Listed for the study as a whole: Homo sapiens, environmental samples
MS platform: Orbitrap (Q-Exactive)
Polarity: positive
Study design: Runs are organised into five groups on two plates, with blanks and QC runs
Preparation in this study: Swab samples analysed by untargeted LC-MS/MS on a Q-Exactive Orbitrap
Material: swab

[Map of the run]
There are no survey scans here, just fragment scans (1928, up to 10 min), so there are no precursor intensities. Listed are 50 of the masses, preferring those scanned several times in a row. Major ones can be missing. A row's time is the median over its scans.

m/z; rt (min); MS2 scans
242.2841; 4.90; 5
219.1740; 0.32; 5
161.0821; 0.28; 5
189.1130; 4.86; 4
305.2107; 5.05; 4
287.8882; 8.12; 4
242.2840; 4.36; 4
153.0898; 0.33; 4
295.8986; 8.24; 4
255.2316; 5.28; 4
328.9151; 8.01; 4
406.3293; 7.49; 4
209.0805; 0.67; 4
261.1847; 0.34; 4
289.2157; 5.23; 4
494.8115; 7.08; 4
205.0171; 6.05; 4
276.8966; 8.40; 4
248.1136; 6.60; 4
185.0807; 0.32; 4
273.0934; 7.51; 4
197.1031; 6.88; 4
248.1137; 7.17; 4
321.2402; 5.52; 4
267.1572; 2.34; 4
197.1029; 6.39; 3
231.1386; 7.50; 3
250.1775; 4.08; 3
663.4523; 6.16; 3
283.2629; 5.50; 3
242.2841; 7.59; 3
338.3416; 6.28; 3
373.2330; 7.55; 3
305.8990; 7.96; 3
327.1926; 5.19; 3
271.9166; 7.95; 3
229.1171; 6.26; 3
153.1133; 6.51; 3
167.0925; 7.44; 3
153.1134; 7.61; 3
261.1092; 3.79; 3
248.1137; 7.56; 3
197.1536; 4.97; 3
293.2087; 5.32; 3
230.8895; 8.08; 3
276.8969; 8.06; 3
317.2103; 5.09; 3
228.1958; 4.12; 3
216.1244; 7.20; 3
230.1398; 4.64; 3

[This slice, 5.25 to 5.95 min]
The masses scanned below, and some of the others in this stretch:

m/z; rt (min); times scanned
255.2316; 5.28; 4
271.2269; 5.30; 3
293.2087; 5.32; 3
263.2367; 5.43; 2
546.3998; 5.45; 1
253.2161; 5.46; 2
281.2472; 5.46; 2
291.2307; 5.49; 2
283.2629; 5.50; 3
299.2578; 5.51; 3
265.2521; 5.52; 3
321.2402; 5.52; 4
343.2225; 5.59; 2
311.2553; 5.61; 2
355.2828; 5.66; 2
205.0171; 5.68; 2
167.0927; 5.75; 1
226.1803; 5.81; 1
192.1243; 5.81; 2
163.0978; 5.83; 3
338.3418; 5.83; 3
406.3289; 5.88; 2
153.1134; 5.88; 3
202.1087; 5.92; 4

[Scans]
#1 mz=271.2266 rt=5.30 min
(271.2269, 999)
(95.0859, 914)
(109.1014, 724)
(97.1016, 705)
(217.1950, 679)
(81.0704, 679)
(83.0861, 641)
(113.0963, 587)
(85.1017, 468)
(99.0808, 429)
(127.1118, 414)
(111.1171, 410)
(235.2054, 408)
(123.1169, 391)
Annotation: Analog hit: 12-Hydroxy lauric acid | O=C(O)CCCCCCCCCCCO | [M+H]+ | delta +54.0470 | +C4H6. (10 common, 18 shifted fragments) Ion C16H31O3+, neutral C16H30O3. The link is tentative.
Assigned peaks: 271.2269: C16H31O3+ (precursor) | 235.2054: C16H27O+ (loss of 2 H2O) | 217.1950: C16H25+ (loss of 3 H2O) | 127.1118: C8H15O+ (loss of C8H16O2) | 123.1169: C9H15+ (loss of C7H16O3) | 113.0963: C7H13O+ (loss of C9H18O2) | 111.1171: C8H15+ (loss of C8H16O3) | 109.1014: C8H13+ (loss of C8H18O3) | 99.0808: C6H11O+ (loss of C10H20O2) | 97.1016: C7H13+ (loss of C9H18O3) | 95.0859: C7H11+ (loss of C9H20O3) | 85.1017: C6H13+ (loss of C10H18O3) | 83.0861: C6H11+ (loss of C10H20O3) | 81.0704: C6H9+ (loss of C10H22O3)

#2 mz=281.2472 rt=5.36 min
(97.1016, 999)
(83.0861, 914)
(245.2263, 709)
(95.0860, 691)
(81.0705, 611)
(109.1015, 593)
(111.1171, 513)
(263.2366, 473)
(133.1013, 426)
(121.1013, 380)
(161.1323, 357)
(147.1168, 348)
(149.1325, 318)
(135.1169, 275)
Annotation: The ion is C18H33O2+. Likely class: Fatty Acyls.
Assigned peaks: 245.2263: C18H29+ (loss of 2 H2O) | 149.1325: C11H17+ (loss of C7H16O2) | 147.1168: C11H15+ | 135.1169: C10H15+ (loss of C8H18O2) | 133.1013: C10H13+ | 121.1013: C9H13+ (loss of C9H20O2) | 111.1171: C8H15+ (loss of C10H18O2) | 109.1015: C8H13+ (loss of C10H20O2) | 97.1016: C7H13+ (loss of C11H20O2) | 95.0860: C7H11+ (loss of C11H22O2) | 83.0861: C6H11+ (loss of C12H22O2) | 81.0705: C6H9+

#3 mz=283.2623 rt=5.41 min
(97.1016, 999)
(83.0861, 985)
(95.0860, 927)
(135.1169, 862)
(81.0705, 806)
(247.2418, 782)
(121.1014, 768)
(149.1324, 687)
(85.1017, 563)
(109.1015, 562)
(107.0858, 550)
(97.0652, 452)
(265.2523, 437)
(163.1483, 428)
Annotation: The ion is C18H35O2+.
Assigned peaks: 247.2418: C18H31+ (loss of 2 H2O) | 149.1324: C11H17+ | 135.1169: C10H15+ | 121.1014: C9H13+ | 109.1015: C8H13+ (loss of C10H22O2) | 107.0858: C8H11+ | 97.1016: C7H13+ (loss of C11H22O2) | 97.0652: C6H9O+ (loss of C12H26O) | 95.0860: C7H11+ (loss of C11H24O2) | 85.1017: C6H13+ (loss of C12H22O2) | 83.0861: C6H11+ | 81.0705: C6H9+

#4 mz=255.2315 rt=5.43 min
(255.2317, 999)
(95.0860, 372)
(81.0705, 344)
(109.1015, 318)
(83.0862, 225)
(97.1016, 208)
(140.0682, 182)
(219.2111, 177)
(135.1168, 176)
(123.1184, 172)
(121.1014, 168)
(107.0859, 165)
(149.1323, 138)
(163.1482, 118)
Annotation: The ion is C16H31O2+.
Assigned peaks: 255.2317: C16H31O2+ (precursor) | 219.2111: C16H27+ (loss of 2 H2O) | 135.1168: C10H15+ | 121.1014: C9H13+ | 109.1015: C8H13+ (loss of C8H18O2) | 107.0859: C8H11+ | 97.1016: C7H13+ (loss of C9H18O2) | 95.0860: C7H11+ (loss of C9H20O2) | 83.0862: C6H11+ (loss of C10H20O2) | 81.0705: C6H9+ (loss of C10H22O2)

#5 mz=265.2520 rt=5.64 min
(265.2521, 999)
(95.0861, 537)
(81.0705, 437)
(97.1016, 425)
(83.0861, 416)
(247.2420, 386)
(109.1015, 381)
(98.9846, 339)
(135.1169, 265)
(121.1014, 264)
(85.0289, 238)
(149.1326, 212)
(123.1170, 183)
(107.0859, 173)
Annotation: The ion is C18H33O+.
Assigned peaks: 265.2521: C18H33O+ (precursor) | 247.2420: C18H31+ (loss of H2O) | 149.1326: C11H17+ (loss of C7H16O) | 135.1169: C10H15+ (loss of C8H18O) | 123.1170: C9H15+ (loss of C9H18O) | 121.1014: C9H13+ (loss of C9H20O) | 109.1015: C8H13+ (loss of C10H20O) | 107.0859: C8H11+ (loss of C10H22O) | 97.1016: C7H13+ (loss of C11H20O) | 95.0861: C7H11+ (loss of C11H22O) | 83.0861: C6H11+ (loss of C12H22O) | 81.0705: C6H9+ (loss of C12H24O)

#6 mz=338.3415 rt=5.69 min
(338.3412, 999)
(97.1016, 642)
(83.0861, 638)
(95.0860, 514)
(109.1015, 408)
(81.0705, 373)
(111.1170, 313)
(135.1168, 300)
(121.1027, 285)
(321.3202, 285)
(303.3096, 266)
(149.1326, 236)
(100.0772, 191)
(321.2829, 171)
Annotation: The ion is C22H44NO+.
Assigned peaks: 338.3412: C22H44NO+ (precursor) | 149.1326: C11H17+ | 135.1168: C10H15+ | 111.1170: C8H15+ | 109.1015: C8H13+ | 97.1016: C7H13+ | 95.0860: C7H11+ | 83.0861: C6H11+ | 81.0705: C6H9+

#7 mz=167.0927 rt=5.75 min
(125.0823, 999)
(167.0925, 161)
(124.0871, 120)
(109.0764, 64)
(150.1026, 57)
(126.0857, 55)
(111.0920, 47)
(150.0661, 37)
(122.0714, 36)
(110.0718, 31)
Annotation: The ion is C7H11N4O+. Likely class: Organonitrogen compounds.
Assigned peaks: 167.0925: C7H11N4O+ (precursor) | 125.0823: C5H9N4+ (loss of C2H2O) | 124.0871: C6H10N3+ (loss of HNCO) | 111.0920: C6H11N2+ (loss of CN2O) | 109.0764: C6H9N2+ (loss of CH2N2O)

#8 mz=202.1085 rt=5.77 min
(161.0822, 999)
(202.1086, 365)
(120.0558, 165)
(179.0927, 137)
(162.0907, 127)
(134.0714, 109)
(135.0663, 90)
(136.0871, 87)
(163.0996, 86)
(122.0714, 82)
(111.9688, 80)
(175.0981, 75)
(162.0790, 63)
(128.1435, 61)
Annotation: The ion is C10H12N5+.
Assigned peaks: 202.1086: C10H12N5+ (precursor) | 175.0981: C9H11N4+ (loss of HCN) | 162.0907: C8H10N4+• | 161.0822: C8H9N4+ (loss of C2H3N) | 136.0871: C7H10N3+ (loss of C3H2N2) | 135.0663: C6H7N4+ (loss of C4H5N) | 134.0714: C7H8N3+ (loss of C3H4N2) | 122.0714: C6H8N3+ (loss of C4H4N2) | 120.0558: C6H6N3+ (loss of C4H6N2)

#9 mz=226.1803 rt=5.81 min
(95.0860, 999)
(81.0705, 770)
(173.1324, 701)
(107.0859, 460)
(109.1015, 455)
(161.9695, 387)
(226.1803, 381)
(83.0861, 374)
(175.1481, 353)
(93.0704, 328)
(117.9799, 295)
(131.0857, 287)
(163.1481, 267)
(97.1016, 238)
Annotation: The ion is C13H24NO2+.
Assigned peaks: 226.1803: C13H24NO2+ (precursor) | 173.1324: C13H17+ (loss of 2 H2O + NH3) | 163.1481: C12H19+ (loss of CH5NO2) | 131.0857: C10H11+ | 109.1015: C8H13+ (loss of C5H11NO2) | 107.0859: C8H11+ (loss of C5H13NO2) | 97.1016: C7H13+ (loss of C6H11NO2) | 95.0860: C7H11+ (loss of C6H13NO2) | 93.0704: C7H9+ (loss of C6H15NO2) | 83.0861: C6H11+ (loss of C7H13NO2) | 81.0705: C6H9+ (loss of C7H15NO2)

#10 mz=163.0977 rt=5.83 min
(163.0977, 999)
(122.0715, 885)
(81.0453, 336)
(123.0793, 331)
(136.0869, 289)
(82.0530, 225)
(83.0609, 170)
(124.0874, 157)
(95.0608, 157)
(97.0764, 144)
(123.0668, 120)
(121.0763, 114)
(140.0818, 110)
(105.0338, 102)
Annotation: The ion is C8H11N4+.
Assigned peaks: 163.0977: C8H11N4+ (precursor) | 136.0869: C7H10N3+ (loss of HCN) | 124.0874: C6H10N3+ (loss of C2HN) | 123.0793: C6H9N3+• | 123.0668: C5H7N4+ (loss of C3H4) | 122.0715: C6H8N3+ (loss of C2H3N) | 121.0763: C7H9N2+ (loss of CH2N2) | 97.0764: C5H9N2+ (loss of C3H2N2) | 95.0608: C5H7N2+ (loss of C3H4N2) | 83.0609: C4H7N2+ (loss of C4H4N2) | 81.0453: C4H5N2+ (loss of C4H6N2)

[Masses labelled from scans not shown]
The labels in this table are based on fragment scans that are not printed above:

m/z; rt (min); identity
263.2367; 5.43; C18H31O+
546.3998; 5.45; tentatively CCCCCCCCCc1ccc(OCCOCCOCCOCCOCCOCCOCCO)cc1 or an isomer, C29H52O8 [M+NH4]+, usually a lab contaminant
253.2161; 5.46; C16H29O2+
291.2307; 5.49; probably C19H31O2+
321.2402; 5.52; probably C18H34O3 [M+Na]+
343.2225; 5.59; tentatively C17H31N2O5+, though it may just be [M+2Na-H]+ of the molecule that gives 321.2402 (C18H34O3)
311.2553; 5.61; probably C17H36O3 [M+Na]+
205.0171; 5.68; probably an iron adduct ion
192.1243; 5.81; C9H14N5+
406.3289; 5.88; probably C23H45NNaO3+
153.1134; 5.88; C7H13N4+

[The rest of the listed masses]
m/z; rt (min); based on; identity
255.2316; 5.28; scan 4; C16H31O2+
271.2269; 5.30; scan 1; probably C16H30O3 [M+H]+
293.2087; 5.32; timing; probably [M+Na]+ of the molecule that gives 271.2269 (C16H30O3)
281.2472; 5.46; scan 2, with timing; probably [M+H-H2O]+ of the molecule that gives 321.2402 (C18H34O3)
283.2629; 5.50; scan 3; C18H35O2+
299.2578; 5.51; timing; probably [M+H]+ of the molecule that gives 321.2402 (C18H34O3)
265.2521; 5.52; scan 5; C18H33O+
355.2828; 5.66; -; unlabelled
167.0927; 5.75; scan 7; C7H11N4O+
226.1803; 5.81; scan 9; C13H24NO2+
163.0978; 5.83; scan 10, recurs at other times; C8H11N4+ (perhaps background, or a peak's tail)
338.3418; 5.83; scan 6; C22H44NO+
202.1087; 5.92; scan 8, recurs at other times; C10H12N5+ (perhaps background, or a peak's tail)

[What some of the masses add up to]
- At 5.30 min, 2 masses probably come from one molecule, C16H30O3: 271.2269 [M+H]+ and 293.2087 [M+Na]+.
- At 5.52 min, 3 masses probably come from one molecule, C18H34O3: 321.2402 [M+Na]+, 299.2578 [M+H]+ and 281.2472 [M+H-H2O]+.